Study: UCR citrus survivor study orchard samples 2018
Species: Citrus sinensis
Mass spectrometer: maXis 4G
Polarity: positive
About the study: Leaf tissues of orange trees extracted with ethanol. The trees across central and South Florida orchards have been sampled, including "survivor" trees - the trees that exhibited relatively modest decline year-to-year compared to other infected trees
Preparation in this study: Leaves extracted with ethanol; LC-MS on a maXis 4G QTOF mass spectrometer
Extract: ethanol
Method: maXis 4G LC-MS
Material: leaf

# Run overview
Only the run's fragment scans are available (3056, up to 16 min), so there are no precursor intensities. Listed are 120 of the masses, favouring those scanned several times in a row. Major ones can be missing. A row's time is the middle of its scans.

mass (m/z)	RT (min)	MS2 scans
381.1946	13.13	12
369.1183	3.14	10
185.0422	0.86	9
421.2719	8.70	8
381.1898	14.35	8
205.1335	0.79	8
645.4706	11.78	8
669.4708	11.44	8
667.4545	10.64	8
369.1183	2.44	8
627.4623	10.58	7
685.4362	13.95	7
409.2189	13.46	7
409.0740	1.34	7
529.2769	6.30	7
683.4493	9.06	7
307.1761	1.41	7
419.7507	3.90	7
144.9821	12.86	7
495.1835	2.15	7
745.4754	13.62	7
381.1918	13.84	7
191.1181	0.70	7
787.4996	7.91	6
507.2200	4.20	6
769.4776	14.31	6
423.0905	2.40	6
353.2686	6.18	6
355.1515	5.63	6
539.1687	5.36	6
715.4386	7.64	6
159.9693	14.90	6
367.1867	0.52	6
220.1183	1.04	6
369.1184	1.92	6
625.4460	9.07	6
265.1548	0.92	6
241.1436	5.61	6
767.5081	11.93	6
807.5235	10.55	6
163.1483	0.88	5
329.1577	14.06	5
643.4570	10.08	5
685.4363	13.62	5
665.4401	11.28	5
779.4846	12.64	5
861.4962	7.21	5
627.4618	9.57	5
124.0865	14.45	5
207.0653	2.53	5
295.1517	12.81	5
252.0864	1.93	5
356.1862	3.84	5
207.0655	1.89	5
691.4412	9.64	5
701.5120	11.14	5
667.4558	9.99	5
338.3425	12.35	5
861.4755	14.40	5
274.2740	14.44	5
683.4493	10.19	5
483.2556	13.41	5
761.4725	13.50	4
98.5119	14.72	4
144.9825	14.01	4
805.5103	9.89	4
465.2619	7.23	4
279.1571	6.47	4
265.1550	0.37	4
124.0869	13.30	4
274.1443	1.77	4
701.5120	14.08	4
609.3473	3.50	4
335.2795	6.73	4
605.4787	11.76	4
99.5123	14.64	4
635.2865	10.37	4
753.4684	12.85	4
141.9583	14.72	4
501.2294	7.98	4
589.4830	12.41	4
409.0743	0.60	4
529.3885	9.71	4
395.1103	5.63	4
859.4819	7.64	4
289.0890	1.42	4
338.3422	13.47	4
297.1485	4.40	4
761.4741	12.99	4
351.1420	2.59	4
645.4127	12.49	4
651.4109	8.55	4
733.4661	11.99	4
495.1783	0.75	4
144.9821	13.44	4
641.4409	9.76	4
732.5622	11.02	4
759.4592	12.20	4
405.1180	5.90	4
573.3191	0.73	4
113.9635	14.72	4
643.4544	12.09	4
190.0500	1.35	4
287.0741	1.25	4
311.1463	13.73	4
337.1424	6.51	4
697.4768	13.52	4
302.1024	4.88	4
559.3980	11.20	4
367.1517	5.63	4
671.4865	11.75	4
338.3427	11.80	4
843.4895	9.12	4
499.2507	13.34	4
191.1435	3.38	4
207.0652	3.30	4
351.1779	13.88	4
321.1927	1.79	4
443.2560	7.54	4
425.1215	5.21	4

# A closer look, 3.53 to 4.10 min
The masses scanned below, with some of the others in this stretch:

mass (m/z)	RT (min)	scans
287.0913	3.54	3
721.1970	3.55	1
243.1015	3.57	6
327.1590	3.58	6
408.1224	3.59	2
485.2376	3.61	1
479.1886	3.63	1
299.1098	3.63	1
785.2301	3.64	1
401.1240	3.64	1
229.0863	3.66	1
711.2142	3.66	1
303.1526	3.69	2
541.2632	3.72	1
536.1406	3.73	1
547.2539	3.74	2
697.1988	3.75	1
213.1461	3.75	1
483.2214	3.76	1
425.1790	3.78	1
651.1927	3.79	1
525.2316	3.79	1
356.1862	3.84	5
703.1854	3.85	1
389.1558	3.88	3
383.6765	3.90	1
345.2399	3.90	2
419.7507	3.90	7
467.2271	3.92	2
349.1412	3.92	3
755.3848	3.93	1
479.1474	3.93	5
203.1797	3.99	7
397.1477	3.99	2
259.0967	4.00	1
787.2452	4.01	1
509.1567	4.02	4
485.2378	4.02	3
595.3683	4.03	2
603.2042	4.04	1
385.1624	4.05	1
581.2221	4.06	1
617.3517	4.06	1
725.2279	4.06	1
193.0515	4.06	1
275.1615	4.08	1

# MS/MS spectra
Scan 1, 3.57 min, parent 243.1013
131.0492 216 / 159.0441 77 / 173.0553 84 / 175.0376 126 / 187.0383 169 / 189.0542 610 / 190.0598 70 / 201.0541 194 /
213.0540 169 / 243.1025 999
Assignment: The ion is C15H15O3+. (p = 1.00). Class: Coumarins and derivatives.
Peak assignments:
  m/z 243.1025 C15H15O3+ precursor
  m/z 213.0540 C13H9O3+ (C2H6 lost)
  m/z 201.0541 C12H9O3+ (C3H6 lost)
  m/z 189.0542 C11H9O3+ (C4H6 lost)
  m/z 187.0383 C11H7O3+ (C4H8 lost)
  m/z 159.0441 C10H7O2+ (C5H8O lost)
  m/z 131.0492 C9H7O+ (C6H8O2 lost)

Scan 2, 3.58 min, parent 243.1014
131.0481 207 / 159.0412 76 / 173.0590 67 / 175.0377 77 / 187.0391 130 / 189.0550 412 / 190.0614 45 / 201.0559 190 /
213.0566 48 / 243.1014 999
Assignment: The ion is C15H15O3+. (p = 1.00). Class: Coumarins and derivatives.
Peak assignments:
  m/z 243.1014 C15H15O3+ precursor
  m/z 190.0614 C11H10O3+•
  m/z 189.0550 C11H9O3+ (C4H6 lost)
  m/z 187.0391 C11H7O3+ (C4H8 lost)
  m/z 173.0590 C11H9O2+ (C4H6O lost)

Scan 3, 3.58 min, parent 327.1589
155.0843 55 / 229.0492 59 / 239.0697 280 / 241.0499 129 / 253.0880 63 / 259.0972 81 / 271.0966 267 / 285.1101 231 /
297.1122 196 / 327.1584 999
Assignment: Ion C20H23O4+, likely [M+H]+ of C20H22O4; structure open. (p = 0.96).
Peak assignments:
  m/z 297.1122 C18H17O4+ (C2H6 lost)
  m/z 271.0966 C16H15O4+ (C4H8 lost)
  m/z 259.0972 C15H15O4+ (C5H8 lost)
  m/z 241.0499 C14H9O4+ (C6H14 lost)
  m/z 239.0697 C15H11O3+ (C5H12O lost)
  m/z 229.0492 C13H9O4+ (C7H14 lost)
Ranked candidates for C20H22O4 [M+H]+:
  Dentatin, C=CC(C)(C)c1c2c(c(OC)c3ccc(=O)oc13)C=CC(C)(C)O2, p=29%
  C=CC(C)(C)c1c(OC)c2c(c3ccc(=O)oc13)OC(C)(C)C=C2, p=17%
  none of these, p=54%

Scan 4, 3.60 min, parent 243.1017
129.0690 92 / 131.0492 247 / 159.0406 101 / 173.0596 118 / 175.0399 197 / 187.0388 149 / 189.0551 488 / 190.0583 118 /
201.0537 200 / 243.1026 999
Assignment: The ion is C15H15O3+. (p = 1.00). Class: Coumarins and derivatives.
Peak assignments:
  m/z 243.1026 C15H15O3+ precursor
  m/z 201.0537 C12H9O3+ (C3H6 lost)
  m/z 189.0551 C11H9O3+ (C4H6 lost)
  m/z 187.0388 C11H7O3+ (C4H8 lost)
  m/z 175.0399 C10H7O3+ (C5H8 lost)
  m/z 173.0596 C11H9O2+ (C4H6O lost)
  m/z 131.0492 C9H7O+ (C6H8O2 lost)
  m/z 129.0690 C10H9+ (C5H6O3 lost)

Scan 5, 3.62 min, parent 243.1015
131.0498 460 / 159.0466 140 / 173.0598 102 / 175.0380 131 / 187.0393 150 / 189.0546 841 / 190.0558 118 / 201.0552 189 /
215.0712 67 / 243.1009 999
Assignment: The ion is C15H15O3+. (p = 1.00). Class: Coumarins and derivatives.
Peak assignments:
  m/z 243.1009 C15H15O3+ precursor
  m/z 215.0712 C13H11O3+ (C2H4 lost)
  m/z 201.0552 C12H9O3+ (C3H6 lost)
  m/z 189.0546 C11H9O3+ (C4H6 lost)
  m/z 187.0393 C11H7O3+ (C4H8 lost)
  m/z 175.0380 C10H7O3+ (C5H8 lost)
  m/z 173.0598 C11H9O2+ (C4H6O lost)
  m/z 131.0498 C9H7O+ (C6H8O2 lost)

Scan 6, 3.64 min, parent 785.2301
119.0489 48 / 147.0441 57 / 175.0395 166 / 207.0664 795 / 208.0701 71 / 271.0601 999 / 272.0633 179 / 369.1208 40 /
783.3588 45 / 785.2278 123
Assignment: Ion C38H41O18+, likely [M+H]+ of C38H40O18; structure open. (p = 0.97). Class: Flavonoids.
Peak assignments:
  m/z 785.2278 C38H41O18+ precursor
  m/z 271.0601 C15H11O5+
  m/z 175.0395 C10H7O3+
  m/z 147.0441 C9H7O2+
  m/z 119.0489 C8H7O+
Ranked candidates for C38H40O18 [M+H]+:
  COc1cc(C=CC(=O)OC2C(Oc3cc(O)c4c(=O)cc(-c5ccc(O)cc5)oc4c3)OC(COC3OC(C)C(O)C(O)C3O)C(O)C2O)cc(OC)c1O (in silico), p=12%
  COc1cc(C=CC(=O)OCC2OC(Oc3cc(O)c4c(=O)cc(-c5ccc(O)cc5)oc4c3)C(OC3OC(C)C(O)C(O)C3O)C(O)C2O)cc(OC)c1O (in silico), p=10%
  none of these, p=78%

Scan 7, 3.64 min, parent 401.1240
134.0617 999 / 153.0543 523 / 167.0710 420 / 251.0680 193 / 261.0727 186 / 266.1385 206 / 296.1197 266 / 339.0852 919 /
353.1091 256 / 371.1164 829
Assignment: Ion formula probably C21H21O8+. This scan alone may not settle the call.

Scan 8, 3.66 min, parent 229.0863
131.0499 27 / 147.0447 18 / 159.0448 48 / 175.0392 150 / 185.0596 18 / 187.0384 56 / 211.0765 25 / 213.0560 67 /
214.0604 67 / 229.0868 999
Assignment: Ion C14H13O3+, likely [M+H]+ of C14H12O3; structure open. (p = 0.97). Class: Coumarins and derivatives.
Peak assignments:
  m/z 229.0868 C14H13O3+ precursor
  m/z 211.0765 C14H11O2+ (H2O lost)
  m/z 187.0384 C11H7O3+ (C3H6 lost)
  m/z 185.0596 C12H9O2+ (C2H4O lost)
  m/z 175.0392 C10H7O3+ (C4H6 lost)
  m/z 159.0448 C10H7O2+ (C4H6O lost)
  m/z 147.0447 C9H7O2+ (C5H6O lost)
  m/z 131.0499 C9H7O+ (C5H6O2 lost)
Ranked candidates for C14H12O3 [M+H]+:
  Seselin, CC1(C)C=Cc2c(ccc3ccc(=O)oc23)O1, p=19%
  Xanthyletin, CC1(C)C=Cc2cc3ccc(=O)oc3cc2O1, p=11%
  none of these, p=70%

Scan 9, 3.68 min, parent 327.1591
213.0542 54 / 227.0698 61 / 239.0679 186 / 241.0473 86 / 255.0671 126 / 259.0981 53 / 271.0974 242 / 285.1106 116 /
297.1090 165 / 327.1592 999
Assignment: The ion is C20H23O4+. This scan alone may not settle the call.

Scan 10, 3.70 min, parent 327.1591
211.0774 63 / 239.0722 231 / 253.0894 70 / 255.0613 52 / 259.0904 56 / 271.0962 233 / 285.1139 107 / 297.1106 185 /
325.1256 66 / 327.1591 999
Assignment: The ion is C20H23O4+. This scan alone may not settle the call.

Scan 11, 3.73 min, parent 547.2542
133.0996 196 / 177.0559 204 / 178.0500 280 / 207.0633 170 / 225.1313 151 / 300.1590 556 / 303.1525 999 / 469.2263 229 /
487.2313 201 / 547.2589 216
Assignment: The ion is C29H39O10+. This scan alone may not settle the call.

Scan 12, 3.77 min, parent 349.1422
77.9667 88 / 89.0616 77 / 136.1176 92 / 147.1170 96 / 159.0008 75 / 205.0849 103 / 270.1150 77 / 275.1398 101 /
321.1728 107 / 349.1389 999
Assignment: Ion formula probably C20H22NaO4+. Another ion of the same compound would help confirm this.

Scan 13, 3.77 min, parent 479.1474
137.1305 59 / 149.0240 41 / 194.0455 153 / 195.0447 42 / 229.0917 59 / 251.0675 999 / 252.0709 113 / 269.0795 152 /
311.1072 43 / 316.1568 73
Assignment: The ion is C28H24NaO6+. This scan alone may not settle the call. (p = 0.97).
Peak assignments:
  m/z 311.1072 C22H15O2+ (C6H9NaO4 lost)
  m/z 251.0675 C14H12NaO3+
  m/z 195.0447 C13H7O2+
  m/z 149.0240 C8H5O3+

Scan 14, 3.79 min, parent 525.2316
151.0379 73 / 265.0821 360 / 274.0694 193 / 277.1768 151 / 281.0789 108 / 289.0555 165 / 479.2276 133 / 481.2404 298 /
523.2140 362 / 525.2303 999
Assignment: Ion formula probably C24H38NaO11+. This scan alone may not settle the call. (p = 0.85).
Peak assignments:
  m/z 525.2303 C24H38NaO11+ precursor
  m/z 481.2404 C23H38NaO9+ (CO2 lost)
  m/z 479.2276 C23H36NaO9+ (CH2O2 lost)
  m/z 289.0555 C11H13O9+
  m/z 277.1768 C15H26NaO3+
  m/z 274.0694 C11H14O8+•

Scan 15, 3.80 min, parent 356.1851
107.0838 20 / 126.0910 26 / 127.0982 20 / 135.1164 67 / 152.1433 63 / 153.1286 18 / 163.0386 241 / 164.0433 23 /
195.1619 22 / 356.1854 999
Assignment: The ion is C21H26NO4+. (p = 0.99).
Peak assignments:
  m/z 356.1854 C21H26NO4+ precursor
  m/z 163.0386 C9H7O3+ (C12H19NO lost)
  m/z 152.1433 C10H18N+
  m/z 135.1164 C10H15+
  m/z 126.0910 C7H12NO+

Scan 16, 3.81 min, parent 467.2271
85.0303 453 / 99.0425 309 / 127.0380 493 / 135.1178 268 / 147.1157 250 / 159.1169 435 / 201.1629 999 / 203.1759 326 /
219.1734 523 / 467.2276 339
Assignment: Ion formula probably C24H35O9+.

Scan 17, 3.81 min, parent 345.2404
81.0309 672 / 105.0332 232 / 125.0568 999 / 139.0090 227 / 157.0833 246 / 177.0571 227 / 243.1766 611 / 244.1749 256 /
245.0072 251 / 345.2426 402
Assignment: Ion formula probably C20H34NaO3+.

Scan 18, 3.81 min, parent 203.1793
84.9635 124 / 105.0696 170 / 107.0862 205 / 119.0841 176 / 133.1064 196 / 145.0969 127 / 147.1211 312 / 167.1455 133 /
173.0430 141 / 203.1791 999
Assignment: The ion is C15H23+.

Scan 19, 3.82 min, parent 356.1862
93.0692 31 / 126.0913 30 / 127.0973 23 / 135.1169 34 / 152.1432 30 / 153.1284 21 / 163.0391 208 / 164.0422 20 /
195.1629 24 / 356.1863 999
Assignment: The ion is C21H26NO4+. (p = 0.99).
Peak assignments:
  m/z 356.1863 C21H26NO4+ precursor
  m/z 163.0391 C9H7O3+ (C12H19NO lost)
  m/z 152.1432 C10H18N+
  m/z 135.1169 C10H15+
  m/z 126.0913 C7H12NO+
  m/z 93.0692 C7H9+

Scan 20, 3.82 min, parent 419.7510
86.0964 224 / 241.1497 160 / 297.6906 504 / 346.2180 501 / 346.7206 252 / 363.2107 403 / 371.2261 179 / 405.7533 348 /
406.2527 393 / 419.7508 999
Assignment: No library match. No confident formula. Fragments with one fitting formula: 86.0964 C5H12N+.

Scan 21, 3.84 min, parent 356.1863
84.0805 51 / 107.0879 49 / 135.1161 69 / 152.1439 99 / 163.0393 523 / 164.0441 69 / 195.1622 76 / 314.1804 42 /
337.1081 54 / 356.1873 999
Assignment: The ion is C21H26NO4+. (p = 0.99).
Peak assignments:
  m/z 356.1873 C21H26NO4+ precursor
  m/z 163.0393 C9H7O3+ (C12H19NO lost)
  m/z 152.1439 C10H18N+
  m/z 135.1161 C10H15+
  m/z 84.0805 C5H10N+

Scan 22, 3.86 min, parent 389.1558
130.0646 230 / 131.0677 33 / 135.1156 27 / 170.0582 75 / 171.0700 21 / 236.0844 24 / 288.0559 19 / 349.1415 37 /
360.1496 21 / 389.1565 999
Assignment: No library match. No confident formula. Fragments with one fitting formula: 130.0646 C9H8N+.

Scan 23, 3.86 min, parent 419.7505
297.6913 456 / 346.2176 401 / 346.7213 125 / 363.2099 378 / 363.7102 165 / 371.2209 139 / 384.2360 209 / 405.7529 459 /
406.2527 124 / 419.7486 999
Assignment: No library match. No confident formula.

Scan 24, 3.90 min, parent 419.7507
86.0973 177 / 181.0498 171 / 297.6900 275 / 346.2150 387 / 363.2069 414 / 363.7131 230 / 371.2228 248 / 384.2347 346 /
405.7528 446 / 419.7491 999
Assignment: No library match. No confident formula. Fragments with one fitting formula: 86.0973 C5H12N+.

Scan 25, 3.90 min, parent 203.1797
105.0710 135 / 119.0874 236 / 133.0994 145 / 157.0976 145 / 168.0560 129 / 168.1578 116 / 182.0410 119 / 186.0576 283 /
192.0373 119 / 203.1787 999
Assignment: Ion formula probably C15H23+. This scan alone may not settle the call. Some main peaks are unassigned, so the spectrum may be mixed.

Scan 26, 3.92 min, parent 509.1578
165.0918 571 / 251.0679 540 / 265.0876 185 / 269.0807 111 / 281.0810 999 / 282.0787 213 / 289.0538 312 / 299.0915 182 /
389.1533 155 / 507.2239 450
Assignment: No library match. No confident formula. Fragments with one fitting formula: 165.0918 C10H13O2+.

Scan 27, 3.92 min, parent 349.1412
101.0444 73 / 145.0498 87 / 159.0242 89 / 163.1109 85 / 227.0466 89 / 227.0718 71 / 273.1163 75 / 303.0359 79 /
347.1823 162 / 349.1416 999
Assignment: The ion is C20H22NaO4+. Another ion of the same compound would help confirm this.

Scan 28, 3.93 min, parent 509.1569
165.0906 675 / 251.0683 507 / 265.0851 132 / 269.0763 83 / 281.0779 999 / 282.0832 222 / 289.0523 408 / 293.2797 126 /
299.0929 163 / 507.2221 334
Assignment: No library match. No confident formula.

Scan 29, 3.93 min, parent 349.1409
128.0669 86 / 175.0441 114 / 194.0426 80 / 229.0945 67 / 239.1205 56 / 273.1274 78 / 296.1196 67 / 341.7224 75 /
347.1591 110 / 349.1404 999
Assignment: The ion is C20H22NaO4+. Another ion of the same compound would help confirm this.

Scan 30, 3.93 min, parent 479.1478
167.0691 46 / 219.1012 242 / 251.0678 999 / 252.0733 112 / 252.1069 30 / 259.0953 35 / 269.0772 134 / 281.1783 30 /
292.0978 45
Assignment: The ion is C28H24NaO6+. This scan alone may not settle the call. (p = 0.97).
Peak assignments:
  m/z 269.0772 C14H14NaO4+
  m/z 251.0678 C14H12NaO3+
  m/z 219.1012 C13H15O3+

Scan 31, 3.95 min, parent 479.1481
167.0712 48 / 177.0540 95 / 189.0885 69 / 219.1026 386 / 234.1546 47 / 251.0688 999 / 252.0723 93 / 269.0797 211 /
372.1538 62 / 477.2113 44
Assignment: The ion is C28H24NaO6+. This scan alone may not settle the call. (p = 0.96).
Peak assignments:
  m/z 219.1026 C13H15O3+
  m/z 189.0885 C10H14NaO2+
  m/z 177.0540 C10H9O3+

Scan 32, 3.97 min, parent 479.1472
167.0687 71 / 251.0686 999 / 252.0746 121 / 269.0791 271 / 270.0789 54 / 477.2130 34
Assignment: The ion is C28H24NaO6+. This scan alone may not settle the call. (p = 0.94).
Peak assignments:
  m/z 269.0791 C14H14NaO4+
  m/z 251.0686 C14H12NaO3+
  m/z 167.0687 C7H12NaO3+

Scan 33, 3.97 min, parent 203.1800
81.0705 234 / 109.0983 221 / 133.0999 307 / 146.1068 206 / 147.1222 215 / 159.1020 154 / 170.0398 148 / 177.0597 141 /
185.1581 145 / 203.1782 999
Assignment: Ion formula probably C15H23+.

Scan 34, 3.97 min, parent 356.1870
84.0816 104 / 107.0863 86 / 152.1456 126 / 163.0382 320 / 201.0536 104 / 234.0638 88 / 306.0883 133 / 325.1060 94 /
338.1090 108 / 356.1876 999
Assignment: Ion formula probably C21H26NO4+. This scan alone may not settle the call.

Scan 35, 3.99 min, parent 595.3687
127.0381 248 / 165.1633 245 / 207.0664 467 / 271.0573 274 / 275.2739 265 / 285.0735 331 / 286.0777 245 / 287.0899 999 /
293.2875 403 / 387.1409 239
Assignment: The ion is C29H55O12+. This scan alone may not settle the call.

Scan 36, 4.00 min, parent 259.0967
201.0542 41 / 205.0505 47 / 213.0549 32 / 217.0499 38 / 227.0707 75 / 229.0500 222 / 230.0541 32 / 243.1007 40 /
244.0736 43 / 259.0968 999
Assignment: The ion is C15H15O4+. (p = 1.00). Class: Coumarins and derivatives.
Peak assignments:
  m/z 259.0968 C15H15O4+ precursor
  m/z 244.0736 C14H12O4+•
  m/z 229.0500 C13H9O4+ (C2H6 lost)
  m/z 227.0707 C14H11O3+ (CH4O lost)
  m/z 217.0499 C12H9O4+ (C3H6 lost)
  m/z 213.0549 C13H9O3+ (C2H6O lost)
  m/z 205.0505 C11H9O4+ (C4H6 lost)
  m/z 201.0542 C12H9O3+ (C3H6O lost)

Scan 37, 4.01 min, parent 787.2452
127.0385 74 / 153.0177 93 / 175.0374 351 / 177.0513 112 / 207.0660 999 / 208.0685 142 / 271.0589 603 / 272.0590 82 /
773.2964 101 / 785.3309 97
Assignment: Ion C38H43O18+, likely [M+H]+ of C38H42O18; structure open. This scan alone may not settle the call. (p = 0.87).
Peak assignments:
  m/z 271.0589 C15H11O5+
  m/z 207.0660 C11H11O4+
  m/z 153.0177 C7H5O4+
  m/z 127.0385 C6H7O3+

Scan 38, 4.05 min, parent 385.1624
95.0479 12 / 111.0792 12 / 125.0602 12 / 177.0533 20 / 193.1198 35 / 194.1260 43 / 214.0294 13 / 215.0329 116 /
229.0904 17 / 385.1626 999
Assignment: The ion is C20H26NaO6+. (p = 0.95).
Peak assignments:
  m/z 385.1626 C20H26NaO6+ precursor
  m/z 215.0329 C12H7O4+
  m/z 193.1198 C10H18NaO2+ (C10H8O4 lost)
  m/z 125.0602 C7H9O2+

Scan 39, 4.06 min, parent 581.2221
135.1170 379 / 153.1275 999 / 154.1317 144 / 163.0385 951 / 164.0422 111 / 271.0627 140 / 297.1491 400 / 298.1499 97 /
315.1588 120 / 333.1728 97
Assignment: Ion C28H37O13+, likely [M+H]+ of C28H36O13; structure open. (p = 0.96). Class: Fatty Acyls.
Peak assignments:
  m/z 315.1588 C19H23O4+
  m/z 297.1491 C19H21O3+
  m/z 163.0385 C9H7O3+
  m/z 153.1275 C10H17O+
  m/z 135.1170 C10H15+

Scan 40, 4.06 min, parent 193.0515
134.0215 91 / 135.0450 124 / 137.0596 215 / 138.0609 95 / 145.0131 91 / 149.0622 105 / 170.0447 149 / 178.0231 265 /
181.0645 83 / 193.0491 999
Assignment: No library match. No confident formula. Neutral losses: CO2 to 149.0622.

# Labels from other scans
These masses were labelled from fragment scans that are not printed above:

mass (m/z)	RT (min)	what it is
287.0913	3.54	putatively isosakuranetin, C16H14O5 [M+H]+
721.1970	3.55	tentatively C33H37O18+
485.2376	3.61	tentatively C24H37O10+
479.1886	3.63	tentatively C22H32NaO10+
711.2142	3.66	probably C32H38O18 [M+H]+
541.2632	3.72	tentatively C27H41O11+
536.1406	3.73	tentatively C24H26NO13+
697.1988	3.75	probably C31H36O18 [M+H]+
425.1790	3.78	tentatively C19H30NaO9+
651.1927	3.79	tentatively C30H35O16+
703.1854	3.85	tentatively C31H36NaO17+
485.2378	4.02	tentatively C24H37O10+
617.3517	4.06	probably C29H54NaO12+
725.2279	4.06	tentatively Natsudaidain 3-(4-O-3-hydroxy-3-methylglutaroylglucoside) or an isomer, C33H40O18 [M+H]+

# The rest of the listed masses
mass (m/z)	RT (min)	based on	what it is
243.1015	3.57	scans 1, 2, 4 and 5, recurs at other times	C15H15O3+ (perhaps background, or a peak's tail)
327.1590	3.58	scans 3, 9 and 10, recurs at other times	probably C20H22O4 [M+H]+ (perhaps background, or a peak's tail)
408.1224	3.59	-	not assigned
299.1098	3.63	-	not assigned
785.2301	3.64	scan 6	probably C38H40O18 [M+H]+
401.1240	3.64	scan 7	tentatively C21H21O8+
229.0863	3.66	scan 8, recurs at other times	probably C14H12O3 [M+H]+ (perhaps background, or a peak's tail)
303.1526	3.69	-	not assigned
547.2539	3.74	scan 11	probably C29H39O10+
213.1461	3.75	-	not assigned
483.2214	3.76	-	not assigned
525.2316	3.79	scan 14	tentatively C24H38NaO11+
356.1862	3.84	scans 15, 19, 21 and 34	C21H26NO4+
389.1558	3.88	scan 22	not assigned
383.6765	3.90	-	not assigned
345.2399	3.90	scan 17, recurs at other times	tentatively C20H34NaO3+ (perhaps background, or a peak's tail)
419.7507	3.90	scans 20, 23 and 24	not assigned
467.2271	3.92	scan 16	tentatively C24H35O9+
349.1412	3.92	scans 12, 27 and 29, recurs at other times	tentatively C20H22NaO4+ (perhaps background, or a peak's tail)
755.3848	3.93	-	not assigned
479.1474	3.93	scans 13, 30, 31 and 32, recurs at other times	probably C28H24NaO6+ (perhaps background, or a peak's tail)
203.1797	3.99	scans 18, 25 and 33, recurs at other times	probably C15H23+ (perhaps background, or a peak's tail)
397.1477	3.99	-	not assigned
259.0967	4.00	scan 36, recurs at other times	C15H15O4+ (perhaps background, or a peak's tail)
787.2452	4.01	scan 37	probably C38H42O18 [M+H]+
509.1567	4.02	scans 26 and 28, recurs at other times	not assigned (perhaps background, or a peak's tail)
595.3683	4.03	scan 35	probably C29H55O12+
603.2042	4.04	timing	probably [M+Na]+ of the molecule that gives 581.2221 (C28H36O13)
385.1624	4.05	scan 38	C20H26NaO6+
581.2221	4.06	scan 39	probably C28H36O13 [M+H]+
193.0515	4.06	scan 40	not assigned
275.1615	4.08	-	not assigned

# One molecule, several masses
- At 4.06 min, 2 masses probably come from one molecule, C28H36O13: 581.2221 [M+H]+ and 603.2042 [M+Na]+.